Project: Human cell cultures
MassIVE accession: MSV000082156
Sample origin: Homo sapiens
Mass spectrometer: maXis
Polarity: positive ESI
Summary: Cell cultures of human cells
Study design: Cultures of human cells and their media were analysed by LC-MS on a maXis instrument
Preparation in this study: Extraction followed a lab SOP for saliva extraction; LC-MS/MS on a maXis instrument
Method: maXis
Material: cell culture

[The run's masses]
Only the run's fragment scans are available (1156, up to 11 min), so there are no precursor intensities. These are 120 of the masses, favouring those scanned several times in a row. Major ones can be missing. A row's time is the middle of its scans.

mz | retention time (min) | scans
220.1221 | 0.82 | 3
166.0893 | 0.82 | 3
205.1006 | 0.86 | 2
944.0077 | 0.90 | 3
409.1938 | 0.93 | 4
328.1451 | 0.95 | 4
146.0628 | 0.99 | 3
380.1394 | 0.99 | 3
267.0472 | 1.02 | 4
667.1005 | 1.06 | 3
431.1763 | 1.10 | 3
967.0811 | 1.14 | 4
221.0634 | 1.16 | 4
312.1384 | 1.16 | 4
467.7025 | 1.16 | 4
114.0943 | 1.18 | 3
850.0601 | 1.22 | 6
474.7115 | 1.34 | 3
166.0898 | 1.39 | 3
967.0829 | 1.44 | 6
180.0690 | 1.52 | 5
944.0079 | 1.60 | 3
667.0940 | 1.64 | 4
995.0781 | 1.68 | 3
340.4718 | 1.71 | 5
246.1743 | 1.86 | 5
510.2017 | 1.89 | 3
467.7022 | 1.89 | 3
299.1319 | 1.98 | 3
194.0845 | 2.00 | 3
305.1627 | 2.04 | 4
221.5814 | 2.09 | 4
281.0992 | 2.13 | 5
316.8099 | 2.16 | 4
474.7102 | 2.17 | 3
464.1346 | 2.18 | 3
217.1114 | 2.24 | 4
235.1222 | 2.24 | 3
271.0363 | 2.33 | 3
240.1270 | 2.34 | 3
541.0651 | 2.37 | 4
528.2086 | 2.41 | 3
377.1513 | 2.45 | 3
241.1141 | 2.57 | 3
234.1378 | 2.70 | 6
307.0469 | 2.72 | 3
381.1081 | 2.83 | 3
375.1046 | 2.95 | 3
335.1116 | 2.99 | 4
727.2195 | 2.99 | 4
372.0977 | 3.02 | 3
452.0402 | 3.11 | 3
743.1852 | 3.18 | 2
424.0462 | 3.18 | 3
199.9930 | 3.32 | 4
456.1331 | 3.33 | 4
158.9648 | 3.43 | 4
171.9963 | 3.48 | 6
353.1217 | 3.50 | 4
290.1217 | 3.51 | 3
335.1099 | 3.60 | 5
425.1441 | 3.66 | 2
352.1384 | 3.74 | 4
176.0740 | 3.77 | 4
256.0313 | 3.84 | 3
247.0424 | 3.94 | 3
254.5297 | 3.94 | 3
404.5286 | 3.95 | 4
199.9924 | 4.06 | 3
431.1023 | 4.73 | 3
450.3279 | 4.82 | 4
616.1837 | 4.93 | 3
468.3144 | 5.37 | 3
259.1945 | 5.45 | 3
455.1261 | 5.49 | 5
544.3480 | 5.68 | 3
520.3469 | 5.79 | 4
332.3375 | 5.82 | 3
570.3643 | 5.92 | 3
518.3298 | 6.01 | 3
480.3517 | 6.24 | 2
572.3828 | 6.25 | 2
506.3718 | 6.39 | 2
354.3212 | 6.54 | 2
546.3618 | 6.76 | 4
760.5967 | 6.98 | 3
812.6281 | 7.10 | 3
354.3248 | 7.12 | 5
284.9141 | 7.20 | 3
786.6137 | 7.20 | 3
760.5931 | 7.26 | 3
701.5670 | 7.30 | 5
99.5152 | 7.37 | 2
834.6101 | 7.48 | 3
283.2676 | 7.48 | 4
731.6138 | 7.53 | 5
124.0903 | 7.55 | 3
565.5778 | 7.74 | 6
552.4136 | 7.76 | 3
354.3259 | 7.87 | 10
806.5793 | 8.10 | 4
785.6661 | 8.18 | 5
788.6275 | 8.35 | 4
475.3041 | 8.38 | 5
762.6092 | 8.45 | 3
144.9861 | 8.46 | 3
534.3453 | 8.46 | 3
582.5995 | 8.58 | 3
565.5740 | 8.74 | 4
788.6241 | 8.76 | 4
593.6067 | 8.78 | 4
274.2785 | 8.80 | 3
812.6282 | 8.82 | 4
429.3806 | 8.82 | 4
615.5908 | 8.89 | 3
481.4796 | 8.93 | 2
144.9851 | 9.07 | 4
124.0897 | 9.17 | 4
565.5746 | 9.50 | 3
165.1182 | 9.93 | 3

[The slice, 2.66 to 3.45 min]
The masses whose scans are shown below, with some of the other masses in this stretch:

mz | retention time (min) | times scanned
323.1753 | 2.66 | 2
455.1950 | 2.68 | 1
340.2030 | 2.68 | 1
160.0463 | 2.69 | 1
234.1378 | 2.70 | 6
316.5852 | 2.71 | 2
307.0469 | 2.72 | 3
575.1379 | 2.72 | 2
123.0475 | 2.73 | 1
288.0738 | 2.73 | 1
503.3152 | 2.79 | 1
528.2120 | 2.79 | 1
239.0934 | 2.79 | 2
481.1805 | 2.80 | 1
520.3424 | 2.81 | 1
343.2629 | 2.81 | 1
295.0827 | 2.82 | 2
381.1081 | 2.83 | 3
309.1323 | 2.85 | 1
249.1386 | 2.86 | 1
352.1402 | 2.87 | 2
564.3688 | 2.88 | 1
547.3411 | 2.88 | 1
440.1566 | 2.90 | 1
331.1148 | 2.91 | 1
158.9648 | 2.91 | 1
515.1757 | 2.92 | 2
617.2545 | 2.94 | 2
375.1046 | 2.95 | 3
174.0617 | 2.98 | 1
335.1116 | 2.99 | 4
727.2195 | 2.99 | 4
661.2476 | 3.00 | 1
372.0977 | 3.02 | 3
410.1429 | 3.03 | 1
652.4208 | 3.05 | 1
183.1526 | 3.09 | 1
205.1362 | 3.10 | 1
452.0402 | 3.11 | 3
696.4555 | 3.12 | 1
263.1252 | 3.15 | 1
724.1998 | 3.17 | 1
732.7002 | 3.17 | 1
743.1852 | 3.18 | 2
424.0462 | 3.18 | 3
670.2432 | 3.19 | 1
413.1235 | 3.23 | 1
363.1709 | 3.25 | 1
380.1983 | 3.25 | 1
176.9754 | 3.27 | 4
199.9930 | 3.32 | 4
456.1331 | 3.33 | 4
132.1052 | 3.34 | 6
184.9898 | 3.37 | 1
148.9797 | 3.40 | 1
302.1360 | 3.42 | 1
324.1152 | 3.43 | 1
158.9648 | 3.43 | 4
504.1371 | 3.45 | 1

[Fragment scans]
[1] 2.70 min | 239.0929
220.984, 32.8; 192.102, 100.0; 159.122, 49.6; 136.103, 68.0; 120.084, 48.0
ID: Ion formula probably C10H16NaO5+. Another ion of the same compound would help confirm this.

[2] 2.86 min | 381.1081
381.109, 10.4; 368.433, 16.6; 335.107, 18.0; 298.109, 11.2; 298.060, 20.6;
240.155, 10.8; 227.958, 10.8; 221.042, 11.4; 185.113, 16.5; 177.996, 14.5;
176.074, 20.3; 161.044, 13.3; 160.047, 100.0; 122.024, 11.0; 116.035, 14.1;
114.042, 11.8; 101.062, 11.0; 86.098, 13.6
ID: Fragments with one fitting formula: 101.062 C5H9O2+, 86.098 C5H12N+. Formula: undetermined. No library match.

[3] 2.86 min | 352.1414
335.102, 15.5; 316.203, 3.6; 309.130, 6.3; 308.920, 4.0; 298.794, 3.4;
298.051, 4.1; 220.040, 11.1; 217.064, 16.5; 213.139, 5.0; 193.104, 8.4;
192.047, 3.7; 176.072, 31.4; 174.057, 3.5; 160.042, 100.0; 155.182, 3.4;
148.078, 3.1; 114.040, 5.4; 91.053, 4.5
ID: Ranked ion formulas (unconfirmed): C21H22NO2S+ 0.20. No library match.

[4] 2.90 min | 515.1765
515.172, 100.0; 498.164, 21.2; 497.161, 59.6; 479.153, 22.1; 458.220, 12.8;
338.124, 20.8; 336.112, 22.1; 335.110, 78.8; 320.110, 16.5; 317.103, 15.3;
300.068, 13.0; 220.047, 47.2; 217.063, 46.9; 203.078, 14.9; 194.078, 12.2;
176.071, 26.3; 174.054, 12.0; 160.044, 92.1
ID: Neutral losses: H2O to 497.161, 2 H2O to 479.153, C6H12O6 to 335.110. Formula: undetermined. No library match.

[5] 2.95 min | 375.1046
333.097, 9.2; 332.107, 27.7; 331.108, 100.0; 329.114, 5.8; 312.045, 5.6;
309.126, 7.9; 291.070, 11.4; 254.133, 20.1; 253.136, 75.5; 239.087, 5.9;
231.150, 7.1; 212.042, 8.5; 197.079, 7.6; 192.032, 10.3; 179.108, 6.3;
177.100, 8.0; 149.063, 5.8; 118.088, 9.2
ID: Ion formula probably C16H20N2NaO5S+. A better scan would help confirm this.

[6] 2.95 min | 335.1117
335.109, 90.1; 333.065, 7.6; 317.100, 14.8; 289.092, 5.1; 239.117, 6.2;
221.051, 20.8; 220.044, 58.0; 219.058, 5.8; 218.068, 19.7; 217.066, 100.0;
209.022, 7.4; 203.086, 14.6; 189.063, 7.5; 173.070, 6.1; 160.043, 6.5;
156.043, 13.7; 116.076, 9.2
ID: Likely Penicillin G, CC1(C)SC2C(NC(=O)Cc3ccccc3)C(=O)N2C1C(=O)O or a close isomer (C16H18N2O4S, [M+H]+).
Peak assignments: m/z 160.043 C6H10NO2S+ (C10H9NO2 lost); m/z 173.070 C10H9N2O+ (C6H10O3S lost); m/z 203.086 C8H15N2O2S+ (C8H4O2 lost); m/z 217.066 C8H13N2O3S+ (C8H6O lost); m/z 220.044 C11H10NO2S+ (C5H9NO2 lost); m/z 239.117 C15H15N2O+ (CH4O3S lost); m/z 317.100 C16H17N2O3S+ (H2O lost); m/z 335.109 C16H19N2O4S+ (precursor)

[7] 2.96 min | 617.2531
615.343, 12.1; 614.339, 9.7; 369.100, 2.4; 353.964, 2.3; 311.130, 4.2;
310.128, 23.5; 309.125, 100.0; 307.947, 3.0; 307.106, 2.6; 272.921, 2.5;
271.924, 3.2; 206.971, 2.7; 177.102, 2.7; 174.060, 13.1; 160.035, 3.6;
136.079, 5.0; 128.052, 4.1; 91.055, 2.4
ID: The ion is C30H41N4O6S2+. Class: Carboxylic acids and derivatives.
Peak assignments: m/z 128.052 C6H10NS+; m/z 136.079 C5H14NOS+; m/z 174.060 C7H12NO2S+

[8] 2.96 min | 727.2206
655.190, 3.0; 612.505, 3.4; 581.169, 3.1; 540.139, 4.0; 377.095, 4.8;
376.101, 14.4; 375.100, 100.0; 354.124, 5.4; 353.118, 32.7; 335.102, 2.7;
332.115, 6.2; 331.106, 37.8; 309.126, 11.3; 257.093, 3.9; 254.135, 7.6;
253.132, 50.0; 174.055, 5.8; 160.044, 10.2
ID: Ion formula probably C32H40N4NaO10S2+. Another ion of the same compound would help confirm this.
Peak assignments: m/z 160.044 C6H10NO2S+

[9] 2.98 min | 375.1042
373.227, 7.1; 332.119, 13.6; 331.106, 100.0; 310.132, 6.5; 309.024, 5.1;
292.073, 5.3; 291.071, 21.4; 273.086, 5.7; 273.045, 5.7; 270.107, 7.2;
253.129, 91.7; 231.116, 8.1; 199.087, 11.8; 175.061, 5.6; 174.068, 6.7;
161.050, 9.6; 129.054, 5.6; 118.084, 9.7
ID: Ion C16H20N2NaO5S+, likely [M+Na]+ of C16H20N2O5S; structure open.
Structure candidates for C16H20N2O5S [M+Na]+, most likely first: 0.53 Benzylpenicilloic acid, CC1(C)SC(C(NC(=O)Cc2ccccc2)C(=O)O)NC1C(=O)O; 0.10 CC(C)(S)C(NC=C(NC(=O)Cc1ccccc1)C(=O)O)C(=O)O; 0.05 CC1(C)C(C(=O)O)N2C(=O)C(NC(=O)Cc3ccccc3)C2[SH]1O; 0.32 none of these
Peak assignments: m/z 175.061 C7H11O5+; m/z 331.106 C15H20N2NaO3S+ (CO2 lost)

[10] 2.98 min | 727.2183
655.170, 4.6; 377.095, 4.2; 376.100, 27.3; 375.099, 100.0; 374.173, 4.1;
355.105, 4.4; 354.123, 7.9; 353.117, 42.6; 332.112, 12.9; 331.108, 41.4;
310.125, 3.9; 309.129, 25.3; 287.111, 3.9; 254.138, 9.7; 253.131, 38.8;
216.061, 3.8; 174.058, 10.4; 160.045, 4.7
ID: Comes out with scan 9, and the two masses fit one molecule, C16H20N2O5S, as [M+Na]+ there and [2M+Na]+ here. So this ion is probably C32H40N4NaO10S2+.

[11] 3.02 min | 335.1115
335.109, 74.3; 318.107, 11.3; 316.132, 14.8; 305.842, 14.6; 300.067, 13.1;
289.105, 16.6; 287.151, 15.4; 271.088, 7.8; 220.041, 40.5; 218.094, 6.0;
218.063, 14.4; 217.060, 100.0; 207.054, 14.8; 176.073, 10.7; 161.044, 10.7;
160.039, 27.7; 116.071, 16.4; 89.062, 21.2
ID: Likely Penicillin G, CC1(C)SC2C(NC(=O)Cc3ccccc3)C(=O)N2C1C(=O)O or a close isomer (C16H18N2O4S, [M+H]+).
Structure candidates for C16H18N2O4S [M+H]+, most likely first: 0.39 Penicillin G, CC1(C)SC2C(NC(=O)Cc3ccccc3)C(=O)N2C1C(=O)O; 0.61 none of these
Peak assignments: m/z 116.071 C5H10NO2+; m/z 160.039 C9H6NO2+ (C7H13NO2S lost); m/z 176.073 C7H14NO2S+ (C9H5NO2 lost); m/z 207.054 C13H7N2O+; m/z 217.060 C11H9N2O3+ (C5H10OS lost); m/z 300.067 C16H14NO3S+ (H2O + NH3 lost); m/z 335.109 C16H19N2O4S+ (precursor)

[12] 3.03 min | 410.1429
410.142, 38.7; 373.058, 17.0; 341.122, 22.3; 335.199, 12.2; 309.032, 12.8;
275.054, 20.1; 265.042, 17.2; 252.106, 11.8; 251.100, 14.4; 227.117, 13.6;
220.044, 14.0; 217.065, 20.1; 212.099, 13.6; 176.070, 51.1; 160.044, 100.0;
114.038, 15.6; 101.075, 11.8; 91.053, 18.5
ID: Ion formula probably C18H24N3O6S+.
Peak assignments: m/z 91.053 C7H7+; m/z 114.038 C5H8NS+; m/z 160.044 C6H10NO2S+; m/z 176.070 C10H10NO2+; m/z 220.044 C11H10NO2S+ (C7H14N2O4 lost); m/z 227.117 C14H15N2O+ (C4H9NO5S lost); m/z 252.106 C13H18NO2S+ (C5H6N2O4 lost); m/z 275.054 C14H11O6+ (C4H13N3S lost); m/z 410.142 C18H24N3O6S+ (precursor)

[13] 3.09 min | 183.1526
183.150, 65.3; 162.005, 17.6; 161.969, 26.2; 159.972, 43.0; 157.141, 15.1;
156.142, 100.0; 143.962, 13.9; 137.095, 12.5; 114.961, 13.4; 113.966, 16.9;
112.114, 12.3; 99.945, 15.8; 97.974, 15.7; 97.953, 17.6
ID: Ion formula probably C10H19N2O+. A better scan would help confirm this. Much of the strong signal is not assigned to this ion.

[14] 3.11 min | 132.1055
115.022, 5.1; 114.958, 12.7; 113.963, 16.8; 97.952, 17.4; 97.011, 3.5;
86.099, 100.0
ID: Neutral losses: CH2O2 to 86.099. Fragments with one fitting formula: 86.099 C5H12N+. Commonly read as 86.099 (leucine or isoleucine immonium), though other structures fit. Formula: undetermined. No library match.

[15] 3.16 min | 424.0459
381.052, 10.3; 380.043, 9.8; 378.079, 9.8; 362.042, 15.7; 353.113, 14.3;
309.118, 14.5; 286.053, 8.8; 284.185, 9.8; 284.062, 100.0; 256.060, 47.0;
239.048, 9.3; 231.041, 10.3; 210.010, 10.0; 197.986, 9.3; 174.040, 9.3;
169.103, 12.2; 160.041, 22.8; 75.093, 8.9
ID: Fragments with one fitting formula: 75.093 C3H11N2+. Ranked ion formulas (unconfirmed): C16H14N3O9S+ 0.08. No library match.

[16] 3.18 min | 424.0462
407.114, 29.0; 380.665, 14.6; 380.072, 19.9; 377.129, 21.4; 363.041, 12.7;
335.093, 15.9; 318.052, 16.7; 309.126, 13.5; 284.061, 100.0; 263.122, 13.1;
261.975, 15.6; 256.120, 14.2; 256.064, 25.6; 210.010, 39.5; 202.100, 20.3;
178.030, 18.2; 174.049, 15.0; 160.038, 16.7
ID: Ranked ion formulas (unconfirmed): C18H20BrClN3O2+ 0.16. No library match.

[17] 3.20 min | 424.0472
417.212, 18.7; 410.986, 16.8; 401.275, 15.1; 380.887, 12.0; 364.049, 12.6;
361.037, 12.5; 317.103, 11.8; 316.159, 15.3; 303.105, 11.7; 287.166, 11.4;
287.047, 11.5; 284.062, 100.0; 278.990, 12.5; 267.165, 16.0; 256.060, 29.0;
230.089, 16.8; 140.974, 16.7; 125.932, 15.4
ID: Formula: undetermined. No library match.

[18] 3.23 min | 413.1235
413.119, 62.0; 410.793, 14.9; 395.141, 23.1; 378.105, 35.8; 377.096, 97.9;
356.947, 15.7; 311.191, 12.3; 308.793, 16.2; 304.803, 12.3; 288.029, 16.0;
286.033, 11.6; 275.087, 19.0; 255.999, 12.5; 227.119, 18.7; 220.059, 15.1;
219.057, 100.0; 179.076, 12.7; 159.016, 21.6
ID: Ranked ion formulas (unconfirmed): C17H21N2O10+ 0.10. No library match.

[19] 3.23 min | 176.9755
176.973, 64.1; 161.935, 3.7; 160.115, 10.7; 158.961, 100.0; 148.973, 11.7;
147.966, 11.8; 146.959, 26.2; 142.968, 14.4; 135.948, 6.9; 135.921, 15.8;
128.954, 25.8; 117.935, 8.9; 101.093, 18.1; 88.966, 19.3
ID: Likely inorganic or metal-containing ion.

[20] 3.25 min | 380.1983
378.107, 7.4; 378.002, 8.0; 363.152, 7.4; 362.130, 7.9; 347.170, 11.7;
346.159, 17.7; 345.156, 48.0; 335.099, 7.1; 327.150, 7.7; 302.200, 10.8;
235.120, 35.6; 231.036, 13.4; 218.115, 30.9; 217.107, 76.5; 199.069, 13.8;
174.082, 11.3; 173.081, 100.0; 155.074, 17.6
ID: Tentatively O=C(O)CCCCC(=O)OCCOCCOC(=O)CCCCC(=O)O (C16H26O9, [M+NH4]+). A better scan would help confirm this.
Structure candidates for C16H26O9 [M+NH4]+, most likely first: 0.58 O=C(O)CCCCC(=O)OCCOCCOC(=O)CCCCC(=O)O; 0.42 none of these
Peak assignments: m/z 173.081 C8H13O4+; m/z 217.107 C10H17O5+ (C6H13NO4 lost); m/z 235.120 C10H19O6+ (C6H11NO3 lost); m/z 302.200 C15H28NO5+ (CH2O4 lost); m/z 345.156 C16H25O8+ (H2O + NH3 lost)

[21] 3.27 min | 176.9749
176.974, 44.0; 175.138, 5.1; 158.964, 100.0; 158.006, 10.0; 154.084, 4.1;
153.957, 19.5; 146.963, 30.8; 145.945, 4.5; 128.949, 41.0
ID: Likely inorganic or metal-containing ion.

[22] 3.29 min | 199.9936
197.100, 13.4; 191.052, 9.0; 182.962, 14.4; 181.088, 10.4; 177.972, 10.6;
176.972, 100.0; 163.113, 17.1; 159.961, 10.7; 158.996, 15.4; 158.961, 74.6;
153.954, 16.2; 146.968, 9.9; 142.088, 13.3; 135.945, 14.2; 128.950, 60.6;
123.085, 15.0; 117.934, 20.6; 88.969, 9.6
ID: Likely inorganic or metal-containing ion. A better scan would help confirm this.

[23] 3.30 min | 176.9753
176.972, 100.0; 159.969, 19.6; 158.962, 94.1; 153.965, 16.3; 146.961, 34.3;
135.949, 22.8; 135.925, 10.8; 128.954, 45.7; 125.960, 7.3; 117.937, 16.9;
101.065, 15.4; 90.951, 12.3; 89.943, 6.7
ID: Likely inorganic or metal-containing ion.

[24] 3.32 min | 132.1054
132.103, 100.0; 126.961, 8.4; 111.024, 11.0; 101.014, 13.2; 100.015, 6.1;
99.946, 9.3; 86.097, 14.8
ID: Ion C6H14NO2+, likely [M+H]+ of C6H13NO2; structure open.

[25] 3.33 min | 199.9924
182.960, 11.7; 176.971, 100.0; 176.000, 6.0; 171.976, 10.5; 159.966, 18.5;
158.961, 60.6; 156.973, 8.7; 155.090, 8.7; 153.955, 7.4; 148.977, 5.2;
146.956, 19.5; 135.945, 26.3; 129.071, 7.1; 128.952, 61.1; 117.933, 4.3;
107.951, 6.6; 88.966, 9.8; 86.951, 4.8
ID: Likely inorganic or metal-containing ion.

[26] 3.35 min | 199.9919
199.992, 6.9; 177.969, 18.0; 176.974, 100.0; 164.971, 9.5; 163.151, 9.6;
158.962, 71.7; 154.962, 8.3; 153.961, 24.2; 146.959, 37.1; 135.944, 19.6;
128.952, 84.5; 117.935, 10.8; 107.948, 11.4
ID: Likely inorganic or metal-containing ion.

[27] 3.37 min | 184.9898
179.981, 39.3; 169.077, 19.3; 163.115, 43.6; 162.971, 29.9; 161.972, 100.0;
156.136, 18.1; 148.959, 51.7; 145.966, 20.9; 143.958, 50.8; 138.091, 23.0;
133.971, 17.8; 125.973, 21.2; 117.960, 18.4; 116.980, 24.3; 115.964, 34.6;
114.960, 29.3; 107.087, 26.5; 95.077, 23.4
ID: Likely inorganic or metal-containing ion. A better scan would help confirm this.

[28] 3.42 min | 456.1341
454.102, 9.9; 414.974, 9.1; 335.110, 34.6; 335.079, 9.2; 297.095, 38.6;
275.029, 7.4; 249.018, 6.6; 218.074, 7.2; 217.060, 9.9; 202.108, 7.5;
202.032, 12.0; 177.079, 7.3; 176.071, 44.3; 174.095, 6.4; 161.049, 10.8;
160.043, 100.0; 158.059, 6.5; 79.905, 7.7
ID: Ranked ion formulas (unconfirmed): C20H26NO9S+ 0.14. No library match.

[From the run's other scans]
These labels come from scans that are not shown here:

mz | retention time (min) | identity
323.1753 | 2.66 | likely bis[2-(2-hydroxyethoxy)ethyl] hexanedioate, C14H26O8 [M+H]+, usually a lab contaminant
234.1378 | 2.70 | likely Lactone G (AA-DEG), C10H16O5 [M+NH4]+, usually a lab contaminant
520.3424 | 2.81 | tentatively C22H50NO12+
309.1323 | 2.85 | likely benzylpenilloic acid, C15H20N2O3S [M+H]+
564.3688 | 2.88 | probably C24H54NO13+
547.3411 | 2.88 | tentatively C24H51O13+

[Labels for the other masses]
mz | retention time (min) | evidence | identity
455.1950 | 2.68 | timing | probably [2M+Na]+ of the molecule that gives 234.1378 (likely Lactone G (AA-DEG)), usually a lab contaminant
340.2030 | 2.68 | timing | probably [M+NH4]+ of the molecule that gives 323.1753 (likely bis[2-(2-hydroxyethoxy)ethyl] hexanedioate), usually a lab contaminant
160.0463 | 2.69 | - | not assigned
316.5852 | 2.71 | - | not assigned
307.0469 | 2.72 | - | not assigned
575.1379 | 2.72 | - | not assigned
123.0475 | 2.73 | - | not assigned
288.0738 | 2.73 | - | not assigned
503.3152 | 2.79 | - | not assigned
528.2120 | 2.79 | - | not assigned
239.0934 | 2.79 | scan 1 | tentatively C10H16NaO5+
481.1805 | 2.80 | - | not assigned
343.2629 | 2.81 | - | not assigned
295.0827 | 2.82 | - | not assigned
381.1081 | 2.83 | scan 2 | not assigned
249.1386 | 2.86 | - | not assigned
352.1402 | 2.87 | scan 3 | not assigned
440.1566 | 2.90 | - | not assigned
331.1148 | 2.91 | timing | probably [M+Na]+ of the molecule that gives 309.1323 (likely benzylpenilloic acid)
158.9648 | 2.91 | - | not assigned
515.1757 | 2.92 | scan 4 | not assigned
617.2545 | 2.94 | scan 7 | C30H41N4O6S2+
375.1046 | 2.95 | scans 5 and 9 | probably C16H20N2O5S [M+Na]+
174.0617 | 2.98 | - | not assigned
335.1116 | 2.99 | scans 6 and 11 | likely Penicillin G or an isomer, C16H18N2O4S [M+H]+
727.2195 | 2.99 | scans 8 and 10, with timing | probably [2M+Na]+ of the molecule that gives 375.1046 (C16H20N2O5S)
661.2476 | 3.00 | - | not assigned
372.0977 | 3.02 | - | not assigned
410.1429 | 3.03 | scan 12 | tentatively C18H24N3O6S+
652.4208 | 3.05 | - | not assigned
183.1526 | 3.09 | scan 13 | tentatively C10H19N2O+ (the spectrum may be mixed)
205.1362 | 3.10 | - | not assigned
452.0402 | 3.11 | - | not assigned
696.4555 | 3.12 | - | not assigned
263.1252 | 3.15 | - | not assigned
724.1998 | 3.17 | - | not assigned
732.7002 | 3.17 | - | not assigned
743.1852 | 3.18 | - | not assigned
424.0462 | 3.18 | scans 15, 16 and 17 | not assigned
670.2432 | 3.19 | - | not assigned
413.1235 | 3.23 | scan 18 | not assigned
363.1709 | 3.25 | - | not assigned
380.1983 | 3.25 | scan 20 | tentatively O=C(O)CCCCC(=O)OCCOCCOC(=O)CCCCC(=O)O, C16H26O9 [M+NH4]+, usually a lab contaminant
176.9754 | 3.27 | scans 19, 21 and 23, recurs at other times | probably an inorganic or metal-containing ion (perhaps background, or a peak's tail)
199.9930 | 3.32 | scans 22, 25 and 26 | probably an inorganic or metal-containing ion
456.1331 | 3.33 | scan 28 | not assigned
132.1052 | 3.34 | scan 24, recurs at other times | probably C6H13NO2 [M+H]+ (perhaps background, or a peak's tail)
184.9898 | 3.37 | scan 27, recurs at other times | probably an inorganic or metal-containing ion (perhaps background, or a peak's tail)
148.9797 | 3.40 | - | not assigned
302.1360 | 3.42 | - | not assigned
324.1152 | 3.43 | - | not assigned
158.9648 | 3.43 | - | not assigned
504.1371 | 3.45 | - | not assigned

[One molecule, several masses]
- At 2.66 min, 2 masses probably come from one molecule, likely bis[2-(2-hydroxyethoxy)ethyl] hexanedioate (C14H26O8), usually a lab contaminant: 323.1753 [M+H]+ and 340.2030 [M+NH4]+.
- At 2.70 min, 2 masses probably come from one molecule, likely Lactone G (AA-DEG) (C10H16O5), usually a lab contaminant: 234.1378 [M+NH4]+ and 455.1950 [2M+Na]+.
- At 2.85 min, 2 masses probably come from one molecule, likely benzylpenilloic acid (C15H20N2O3S): 309.1323 [M+H]+ and 331.1148 [M+Na]+.
- At 2.95 min, 2 masses probably come from one molecule, C16H20N2O5S: 375.1046 [M+Na]+ and 727.2195 [2M+Na]+.